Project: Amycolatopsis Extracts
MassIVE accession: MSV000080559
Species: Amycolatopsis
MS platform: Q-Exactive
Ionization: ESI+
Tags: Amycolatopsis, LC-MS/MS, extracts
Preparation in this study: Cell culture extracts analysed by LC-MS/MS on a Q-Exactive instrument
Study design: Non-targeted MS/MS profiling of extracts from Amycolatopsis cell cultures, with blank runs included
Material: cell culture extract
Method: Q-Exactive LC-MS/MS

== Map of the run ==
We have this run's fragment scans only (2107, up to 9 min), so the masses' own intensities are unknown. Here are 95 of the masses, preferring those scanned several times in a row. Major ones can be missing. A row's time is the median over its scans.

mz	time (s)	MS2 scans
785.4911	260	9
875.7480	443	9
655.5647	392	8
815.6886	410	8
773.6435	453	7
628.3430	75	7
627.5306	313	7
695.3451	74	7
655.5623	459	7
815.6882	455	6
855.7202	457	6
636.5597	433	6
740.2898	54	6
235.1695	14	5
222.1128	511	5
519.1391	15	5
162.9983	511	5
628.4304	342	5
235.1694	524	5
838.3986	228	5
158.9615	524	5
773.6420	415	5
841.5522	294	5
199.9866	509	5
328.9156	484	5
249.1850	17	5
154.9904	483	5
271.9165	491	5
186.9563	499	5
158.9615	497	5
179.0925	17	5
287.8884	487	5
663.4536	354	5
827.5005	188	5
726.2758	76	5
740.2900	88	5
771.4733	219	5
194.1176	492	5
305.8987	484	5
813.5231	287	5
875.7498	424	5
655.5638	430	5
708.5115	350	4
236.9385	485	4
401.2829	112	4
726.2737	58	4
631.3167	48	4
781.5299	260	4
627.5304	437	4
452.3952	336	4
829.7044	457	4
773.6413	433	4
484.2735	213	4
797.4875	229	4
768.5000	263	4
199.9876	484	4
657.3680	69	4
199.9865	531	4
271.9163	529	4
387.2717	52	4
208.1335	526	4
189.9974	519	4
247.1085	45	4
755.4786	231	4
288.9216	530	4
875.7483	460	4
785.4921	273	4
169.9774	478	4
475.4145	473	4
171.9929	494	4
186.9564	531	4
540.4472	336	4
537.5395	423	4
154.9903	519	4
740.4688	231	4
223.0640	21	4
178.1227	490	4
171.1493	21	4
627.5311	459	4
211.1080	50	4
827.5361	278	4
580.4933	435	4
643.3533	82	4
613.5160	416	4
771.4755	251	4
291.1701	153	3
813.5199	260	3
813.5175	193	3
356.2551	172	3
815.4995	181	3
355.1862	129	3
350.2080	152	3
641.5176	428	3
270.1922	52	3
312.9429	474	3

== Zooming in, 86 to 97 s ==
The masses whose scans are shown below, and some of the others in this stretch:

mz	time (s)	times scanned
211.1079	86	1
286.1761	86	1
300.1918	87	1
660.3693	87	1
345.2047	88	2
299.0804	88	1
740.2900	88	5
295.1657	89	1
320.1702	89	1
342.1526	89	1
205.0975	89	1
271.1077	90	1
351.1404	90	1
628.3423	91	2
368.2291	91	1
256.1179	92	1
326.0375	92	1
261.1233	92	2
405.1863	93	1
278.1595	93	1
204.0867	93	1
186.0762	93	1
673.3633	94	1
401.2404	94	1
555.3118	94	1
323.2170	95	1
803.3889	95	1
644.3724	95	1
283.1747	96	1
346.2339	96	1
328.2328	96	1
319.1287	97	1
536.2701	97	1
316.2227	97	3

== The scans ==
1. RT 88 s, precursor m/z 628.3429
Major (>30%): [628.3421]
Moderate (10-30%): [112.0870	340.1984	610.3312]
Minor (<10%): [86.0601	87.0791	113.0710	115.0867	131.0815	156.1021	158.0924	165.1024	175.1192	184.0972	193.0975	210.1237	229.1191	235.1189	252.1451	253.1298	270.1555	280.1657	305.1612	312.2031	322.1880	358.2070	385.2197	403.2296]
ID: Level 4: C32H44F2N7O4+.
Assigned peaks:
  628.3421: C32H44F2N7O4+ (precursor)
  610.3312: C32H42F2N7O3+ loss of H2O
  340.1984: C15H26N5O4+
  270.1555: C11H20N5O3+
  252.1451: C11H18N5O2+
  210.1237: C10H16N3O2+
  175.1192: C6H15N4O2+
  165.1024: C9H13N2O+
  158.0924: C6H12N3O2+
  156.1021: C8H14NO2+
  131.0815: C5H11N2O2+
  115.0867: C5H11N2O+
  113.0710: C5H9N2O+
  112.0870: C5H10N3+
  86.0601: C4H8NO+

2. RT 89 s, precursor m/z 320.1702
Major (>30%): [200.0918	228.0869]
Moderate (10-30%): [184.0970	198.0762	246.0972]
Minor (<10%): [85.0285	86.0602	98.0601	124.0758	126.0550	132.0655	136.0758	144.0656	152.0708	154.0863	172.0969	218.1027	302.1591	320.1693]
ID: Likely formula C14H25NO7 ([M+H]+, ion C14H26NO7+). Some main peaks are unassigned, so the spectrum may be mixed.

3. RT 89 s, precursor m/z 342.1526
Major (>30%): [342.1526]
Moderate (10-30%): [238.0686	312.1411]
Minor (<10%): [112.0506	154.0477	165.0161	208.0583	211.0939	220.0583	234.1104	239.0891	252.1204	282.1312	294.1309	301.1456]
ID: Comes out with scan 2, and the two masses fit one molecule, C14H25NO7, as [M+H]+ there and [M+Na]+ here. The ion is then C14H25NNaO7+.
Assigned peaks:
  342.1526: C14H25NNaO7+ (precursor)
  312.1411: C13H23NNaO6+ loss of CH2O
  294.1309: C13H21NNaO5+ loss of CH4O2
  282.1312: C12H21NNaO5+ loss of C2H4O2
  252.1204: C11H19NNaO4+ loss of C3H6O3
  239.0891: C10H16NaO5+
  238.0686: C9H13NNaO5+
  234.1104: C11H17NNaO3+
  165.0161: C6H6NaO4+

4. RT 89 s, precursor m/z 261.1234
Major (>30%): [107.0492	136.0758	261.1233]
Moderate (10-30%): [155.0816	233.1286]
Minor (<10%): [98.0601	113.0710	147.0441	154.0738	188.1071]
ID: Tentative: cyclo(tyrosyl-prolyl) (C14H16N2O3, [M+H]+), O=C1C(Cc2ccc(O)cc2)N=C(O)C2CCCN12, or a close isomer. Compound class: Organic acids and derivatives > Carboxylic acids and derivatives.
Assigned peaks:
  261.1233: C14H17N2O3+ (precursor)
  233.1286: C13H17N2O2+ loss of CO
  188.1071: C12H14NO+ loss of C2H3NO2
  155.0816: C7H11N2O2+
  147.0441: C9H7O2+
  136.0758: C8H10NO+
  113.0710: C5H9N2O+
  107.0492: C7H7O+
  98.0601: C5H8NO+

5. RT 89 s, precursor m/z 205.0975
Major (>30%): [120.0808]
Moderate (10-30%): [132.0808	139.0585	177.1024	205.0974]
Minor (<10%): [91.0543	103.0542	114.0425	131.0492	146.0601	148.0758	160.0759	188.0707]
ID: Tentatively O=C1CNC(=O)C(Cc2ccccc2)N1 or a related isomer (C11H12N2O2, [M+H]+). (p = 0.57). Class: Carboxylic acids and derivatives.
Assigned peaks:
  205.0974: C11H13N2O2+ (precursor)
  188.0707: C11H10NO2+ loss of NH3
  177.1024: C10H13N2O+ loss of CO
  160.0759: C10H10NO+ loss of CH3NO
  148.0758: C9H10NO+ loss of C2H3NO
  132.0808: C9H10N+ loss of C2H3NO2
  131.0492: C9H7O+ loss of C2H6N2O
  120.0808: C8H10N+ loss of C3H3NO2
  91.0543: C7H7+

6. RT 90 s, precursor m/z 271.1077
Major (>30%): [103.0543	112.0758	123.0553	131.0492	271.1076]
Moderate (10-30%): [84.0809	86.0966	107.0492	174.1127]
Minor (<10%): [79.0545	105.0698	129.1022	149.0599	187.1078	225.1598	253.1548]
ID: Ion formula probably C15H15N2O3+. Another ion of the same compound would help confirm this. (p = 0.57).
Assigned peaks:
  271.1076: C15H15N2O3+ (precursor)
  149.0599: C9H9O2+
  131.0492: C9H7O+
  123.0553: C6H7N2O+
  112.0758: C6H10NO+
  107.0492: C7H7O+
  105.0698: C8H9+
  103.0543: C8H7+
  84.0809: C5H10N+
  79.0545: C6H7+

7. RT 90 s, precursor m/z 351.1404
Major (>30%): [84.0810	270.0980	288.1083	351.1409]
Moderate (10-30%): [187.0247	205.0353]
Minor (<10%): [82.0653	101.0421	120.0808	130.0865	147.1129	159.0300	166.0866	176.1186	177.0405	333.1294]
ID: Likely formula C14H26N2O4S2 ([M+H]+, ion C14H27N2O4S2+). (p = 0.91).
Assigned peaks:
  351.1409: C14H27N2O4S2+ (precursor)
  333.1294: C14H25N2O3S2+ loss of H2O
  288.1083: C13H22NO2S2+ loss of CH5NO2
  270.0980: C13H20NOS2+
  205.0353: C8H13O2S2+
  187.0247: C8H11OS2+
  177.0405: C7H13OS2+
  130.0865: C6H12NO2+
  120.0808: C8H10N+
  84.0810: C5H10N+
  82.0653: C5H8N+

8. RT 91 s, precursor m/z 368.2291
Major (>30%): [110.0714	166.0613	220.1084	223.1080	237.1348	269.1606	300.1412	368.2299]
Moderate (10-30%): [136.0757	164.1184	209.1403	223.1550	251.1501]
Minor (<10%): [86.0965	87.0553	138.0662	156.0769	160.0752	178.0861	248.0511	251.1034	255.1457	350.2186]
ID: Tentatively CC(C)CC(NC(=O)C(Cc1cnc[nH]1)NC(=O)C(N)C(C)C)C(=O)O or a related isomer (C17H29N5O4, [M+H]+). (p = 0.52). Class: Polypeptides.
Possible structures for C17H29N5O4 [M+H]+ (probability):
  CCC(C)C(NC(=O)C(Cc1cnc[nH]1)NC(=O)C(N)C(C)C)C(=O)O 0.12
  CC(C)CC(NC(=O)C(Cc1cnc[nH]1)NC(=O)C(N)C(C)C)C(=O)O 0.12
  none of these 0.76
Assigned peaks:
  368.2299: C17H30N5O4+ (precursor)
  350.2186: C17H28N5O3+ loss of H2O
  269.1606: C12H21N4O3+ loss of C5H9NO
  255.1457: C11H19N4O3+
  251.1501: C12H19N4O2+
  251.1034: C12H15N2O4+
  237.1348: C11H17N4O2+
  223.1550: C11H19N4O+
  223.1080: C11H15N2O3+
  220.1084: C11H14N3O2+
  209.1403: C10H17N4O+
  178.0861: C10H12NO2+
  166.0613: C7H8N3O2+
  164.1184: C9H14N3+
  156.0769: C6H10N3O2+
  138.0662: C6H8N3O+
  136.0757: C8H10NO+
  110.0714: C5H8N3+
  87.0553: C3H7N2O+

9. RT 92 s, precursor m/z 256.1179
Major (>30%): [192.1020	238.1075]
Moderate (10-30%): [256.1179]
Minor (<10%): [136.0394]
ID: Likely formula C12H17NO5 ([M+H]+, ion C12H18NO5+). (p = 0.98).
Assigned peaks:
  256.1179: C12H18NO5+ (precursor)
  238.1075: C12H16NO4+ loss of H2O
  192.1020: C11H14NO2+ loss of CH2O2 + H2O
  136.0394: C7H6NO2+

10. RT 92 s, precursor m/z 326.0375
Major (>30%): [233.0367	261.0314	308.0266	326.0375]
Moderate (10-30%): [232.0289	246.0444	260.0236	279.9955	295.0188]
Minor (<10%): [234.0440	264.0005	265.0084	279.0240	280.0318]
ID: Likely Urothion, CSc1c(C(O)CO)sc2nc3nc(N)[nH]c(=O)c3nc12 (C11H11N5O3S2, [M+H]+). (p = 0.76).
Possible structures for C11H11N5O3S2 [M+H]+ (probability):
  Urothion, CSc1c(C(O)CO)sc2nc3nc(N)[nH]c(=O)c3nc12 0.76
  none of these 0.24
Assigned peaks:
  326.0375: C11H12N5O3S2+ (precursor)
  308.0266: C11H10N5O2S2+ loss of H2O
  295.0188: C10H9N5O2S2+•
  280.0318: C10H10N5OS2+ loss of CH2O2
  279.9955: C9H6N5O2S2+ loss of C2H6O
  279.0240: C10H9N5OS2+•
  261.0314: C10H7N5O2S+•
  260.0236: C10H6N5O2S+
  246.0444: C10H8N5OS+ loss of CH4O2S
  234.0440: C9H8N5OS+ loss of C2H4O2S
  232.0289: C9H6N5OS+ loss of C2H6O2S

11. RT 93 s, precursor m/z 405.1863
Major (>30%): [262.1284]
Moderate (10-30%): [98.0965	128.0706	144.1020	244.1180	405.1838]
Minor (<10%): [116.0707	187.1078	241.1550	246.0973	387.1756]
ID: Formula candidates: C17H29N2O9+ 0.72. The first would be C17H28N2O9 as [M+H]+. Under C17H29N2O9+: peaks explained: 387.1756 C17H27N2O8+, 262.1284 C11H20NO6+, 244.1180 C11H18NO5+, 241.1550 C12H21N2O3+, 187.1078 C8H15N2O3+, 144.1020 C7H14NO2+, 128.0706 C6H10NO2+, 116.0707 C5H10NO2+, 98.0965 C6H12N+.

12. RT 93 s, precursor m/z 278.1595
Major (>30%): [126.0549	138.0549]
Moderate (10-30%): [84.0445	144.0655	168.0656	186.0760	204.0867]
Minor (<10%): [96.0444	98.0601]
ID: Likely formula C12H23NO6 ([M+H]+, ion C12H24NO6+). (p = 0.99). Class: Organooxygen compounds.
Possible structures for C12H23NO6 [M+H]+ (probability):
  CCCCOC1OC(CO)C(O)C(O)C1NC(C)=O 0.07
  CCC(C)OC1OC(CO)C(O)C(O)C1NC(C)=O 0.06
  none of these 0.87
Assigned peaks:
  204.0867: C8H14NO5+ loss of C4H10O
  144.0655: C6H10NO3+
  138.0549: C7H8NO2+
  126.0549: C6H8NO2+
  98.0601: C5H8NO+
  96.0444: C5H6NO+
  84.0445: C4H6NO+

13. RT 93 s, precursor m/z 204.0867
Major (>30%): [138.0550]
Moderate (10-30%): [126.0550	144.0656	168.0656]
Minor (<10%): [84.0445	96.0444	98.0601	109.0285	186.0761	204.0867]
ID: Composition C8H14NO5+; not identified further. (p = 1.00). Class: Organooxygen compounds.
Assigned peaks:
  204.0867: C8H14NO5+ (precursor)
  186.0761: C8H12NO4+ loss of H2O
  168.0656: C8H10NO3+ loss of 2 H2O
  144.0656: C6H10NO3+ loss of C2H4O2
  138.0550: C7H8NO2+
  126.0550: C6H8NO2+ loss of C2H6O3
  98.0601: C5H8NO+
  96.0444: C5H6NO+
  84.0445: C4H6NO+

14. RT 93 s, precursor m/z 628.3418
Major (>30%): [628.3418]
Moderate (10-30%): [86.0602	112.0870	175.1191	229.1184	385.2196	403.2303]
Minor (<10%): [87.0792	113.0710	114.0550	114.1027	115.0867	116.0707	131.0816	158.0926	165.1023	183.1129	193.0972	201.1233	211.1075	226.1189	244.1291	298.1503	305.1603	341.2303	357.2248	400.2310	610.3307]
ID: Formula candidates: C32H44F2N7O4+ 0.90; C26H46N9O9+ 0.09. The first would be C32H43F2N7O4 as [M+H]+. Under C32H44F2N7O4+: assigned product ions: 610.3307 C32H42F2N7O3+, 298.1503 C12H20N5O4+, 244.1291 C10H18N3O4+, 211.1075 C10H15N2O3+, 201.1233 C9H17N2O3+, 193.0972 C10H13N2O2+, 183.1129 C9H15N2O2+, 175.1191 C6H15N4O2+, 165.1023 C9H13N2O+, 158.0926 C6H12N3O2+, 131.0816 C5H11N2O2+, 116.0707 C5H10NO2+, 115.0867 C5H11N2O+, 114.1027 C5H12N3+, 114.0550 C5H8NO2+, 113.0710 C5H9N2O+, 112.0870 C5H10N3+, 86.0602 C4H8NO+. Neutral losses: H2O to 610.3307.

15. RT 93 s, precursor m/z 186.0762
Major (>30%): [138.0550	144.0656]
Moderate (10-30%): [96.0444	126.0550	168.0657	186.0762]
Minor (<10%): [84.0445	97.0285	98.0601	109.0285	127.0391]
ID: Composition C8H12NO4+; not identified further. (p = 1.00). Class: Organooxygen compounds.
Assigned peaks:
  186.0762: C8H12NO4+ (precursor)
  168.0657: C8H10NO3+ loss of H2O
  144.0656: C6H10NO3+ loss of C2H2O
  138.0550: C7H8NO2+ loss of CH4O2
  126.0550: C6H8NO2+ loss of C2H4O2
  109.0285: C6H5O2+ loss of C2H7NO2
  98.0601: C5H8NO+ loss of C3H4O3
  97.0285: C5H5O2+ loss of C3H7NO2
  96.0444: C5H6NO+ loss of C3H6O3

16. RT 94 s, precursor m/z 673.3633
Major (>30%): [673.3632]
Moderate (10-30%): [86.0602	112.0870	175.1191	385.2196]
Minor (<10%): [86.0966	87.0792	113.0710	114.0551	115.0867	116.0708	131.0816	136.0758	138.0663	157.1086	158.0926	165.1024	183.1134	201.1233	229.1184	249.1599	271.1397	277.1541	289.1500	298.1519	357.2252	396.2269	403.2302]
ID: Likely formula C27H48N10O10 ([M+H]+, ion C27H49N10O10+). (p = 0.84).
Possible structures for C27H48N10O10 [M+H]+ (probability):
  Salinichelin C, CCC(=O)NC(CCCN(O)C(C)=O)C(=O)NC(CCCN=C(N)N)C(=O)N(O)CCCC1NC(=O)C(CCCN(O)C=O)NC1=O 0.23
  CCCC(=O)NC(CCCN(O)C=O)C(=O)NC(CCCNC(=N)N)C(=O)N(O)CCCC1NC(=O)C(CCCN(O)C=O)NC1=O (in silico) 0.04
  none of these 0.73
Assigned peaks:
  673.3632: C27H49N10O10+ (precursor)
  289.1500: C11H21N4O5+
  277.1541: C15H21N2O3+
  249.1599: C14H21N2O2+
  201.1233: C9H17N2O3+
  183.1134: C9H15N2O2+
  175.1191: C6H15N4O2+
  165.1024: C9H13N2O+
  158.0926: C6H12N3O2+
  157.1086: C6H13N4O+
  138.0663: C6H8N3O+
  136.0758: C8H10NO+
  131.0816: C5H11N2O2+
  116.0708: C5H10NO2+
  115.0867: C5H11N2O+
  114.0551: C5H8NO2+
  113.0710: C5H9N2O+
  112.0870: C5H10N3+
  86.0966: C5H12N+
  86.0602: C4H8NO+

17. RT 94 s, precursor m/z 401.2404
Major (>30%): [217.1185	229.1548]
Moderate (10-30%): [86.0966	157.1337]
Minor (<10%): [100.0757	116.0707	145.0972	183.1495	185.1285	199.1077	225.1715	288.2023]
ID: Likely formula C18H32N4O6 ([M+H]+, ion C18H33N4O6+). (p = 0.81).
Possible structures for C18H32N4O6 [M+H]+ (probability):
  CCC(C)C(NC(=O)C(C)N)C(=O)N1CCCC1C(=O)NC(C(=O)O)C(C)O (in silico) 0.09
  CC(C)CC(NC(=O)C(C)N)C(=O)N1CCCC1C(=O)NC(C(=O)O)C(C)O (in silico) 0.08
  Ala-Leu-Thr-Pro, CC(C)CC(NC(=O)C(C)N)C(=O)NC(C(=O)N1CCCC1C(=O)O)C(C)O 0.03
  none of these 0.80
Assigned peaks:
  229.1548: C11H21N2O3+
  225.1715: C11H21N4O+
  217.1185: C9H17N2O4+
  199.1077: C9H15N2O3+
  185.1285: C9H17N2O2+
  183.1495: C10H19N2O+
  157.1337: C8H17N2O+
  86.0966: C5H12N+

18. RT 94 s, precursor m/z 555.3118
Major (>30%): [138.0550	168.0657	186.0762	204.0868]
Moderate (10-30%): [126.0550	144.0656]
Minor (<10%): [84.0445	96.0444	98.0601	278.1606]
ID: Appears at about the same time as scan 12, and together they fit one molecule, C12H23NO6, as [M+H]+ there and [2M+H]+ here. So this ion is probably C24H47N2O12+.
Assigned peaks:
  204.0868: C8H14NO5+
  186.0762: C8H12NO4+
  168.0657: C8H10NO3+
  144.0656: C6H10NO3+
  138.0550: C7H8NO2+
  126.0550: C6H8NO2+
  98.0601: C5H8NO+
  84.0445: C4H6NO+

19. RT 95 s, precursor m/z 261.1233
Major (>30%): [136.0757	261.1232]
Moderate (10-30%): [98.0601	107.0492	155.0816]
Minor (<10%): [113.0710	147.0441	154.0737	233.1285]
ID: Putatively cyclo(tyrosyl-prolyl) (C14H16N2O3, [M+H]+): O=C1C(Cc2ccc(O)cc2)N=C(O)C2CCCN12. Belongs to Carboxylic acids and derivatives.
Assigned peaks:
  261.1232: C14H17N2O3+ (precursor)
  233.1285: C13H17N2O2+ loss of CO
  155.0816: C7H11N2O2+
  147.0441: C9H7O2+
  136.0757: C8H10NO+ tyrosine immonium
  113.0710: C5H9N2O+
  107.0492: C7H7O+ hydroxybenzyl
  98.0601: C5H8NO+

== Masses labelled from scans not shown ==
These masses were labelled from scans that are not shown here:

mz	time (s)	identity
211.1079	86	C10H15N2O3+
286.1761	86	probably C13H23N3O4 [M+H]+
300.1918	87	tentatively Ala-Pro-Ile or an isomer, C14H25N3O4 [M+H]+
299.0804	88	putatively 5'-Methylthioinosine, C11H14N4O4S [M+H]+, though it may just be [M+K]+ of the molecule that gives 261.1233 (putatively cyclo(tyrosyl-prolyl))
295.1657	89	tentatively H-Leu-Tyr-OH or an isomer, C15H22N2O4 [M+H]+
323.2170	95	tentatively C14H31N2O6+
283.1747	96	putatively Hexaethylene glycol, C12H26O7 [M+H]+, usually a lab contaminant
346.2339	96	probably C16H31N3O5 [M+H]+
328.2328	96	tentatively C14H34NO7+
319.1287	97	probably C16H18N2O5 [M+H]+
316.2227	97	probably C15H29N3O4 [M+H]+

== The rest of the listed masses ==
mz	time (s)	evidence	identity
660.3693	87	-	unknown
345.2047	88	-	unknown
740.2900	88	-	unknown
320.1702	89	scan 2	probably C14H25NO7 [M+H]+ (the spectrum may be mixed)
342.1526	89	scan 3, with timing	probably [M+Na]+ of the molecule that gives 320.1702 (C14H25NO7)
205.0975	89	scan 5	tentatively O=C1CNC(=O)C(Cc2ccccc2)N1 or an isomer, C11H12N2O2 [M+H]+
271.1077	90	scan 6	tentatively C15H15N2O3+
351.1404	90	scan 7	probably C14H26N2O4S2 [M+H]+
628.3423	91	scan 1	C32H44F2N7O4+
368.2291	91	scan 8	tentatively CC(C)CC(NC(=O)C(Cc1cnc[nH]1)NC(=O)C(N)C(C)C)C(=O)O or an isomer, C17H29N5O4 [M+H]+
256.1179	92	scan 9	probably C12H17NO5 [M+H]+
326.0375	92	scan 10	likely Urothion, C11H11N5O3S2 [M+H]+
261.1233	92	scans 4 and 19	putatively cyclo(tyrosyl-prolyl), C14H16N2O3 [M+H]+
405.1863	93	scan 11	unknown
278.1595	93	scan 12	probably C12H23NO6 [M+H]+
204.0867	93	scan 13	C8H14NO5+
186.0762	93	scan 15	C8H12NO4+
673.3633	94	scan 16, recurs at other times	probably C27H48N10O10 [M+H]+ (perhaps background, or a peak's tail)
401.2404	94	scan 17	probably C18H32N4O6 [M+H]+
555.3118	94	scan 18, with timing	probably [2M+H]+ of the molecule that gives 278.1595 (C12H23NO6)
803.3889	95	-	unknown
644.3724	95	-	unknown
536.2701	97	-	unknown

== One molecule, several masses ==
- At 89 s, 2 masses probably come from one molecule, C14H25NO7: 320.1702 [M+H]+ and 342.1526 [M+Na]+.
- At 93 s, 2 masses probably come from one molecule, C12H23NO6: 278.1595 [M+H]+ and 555.3118 [2M+H]+.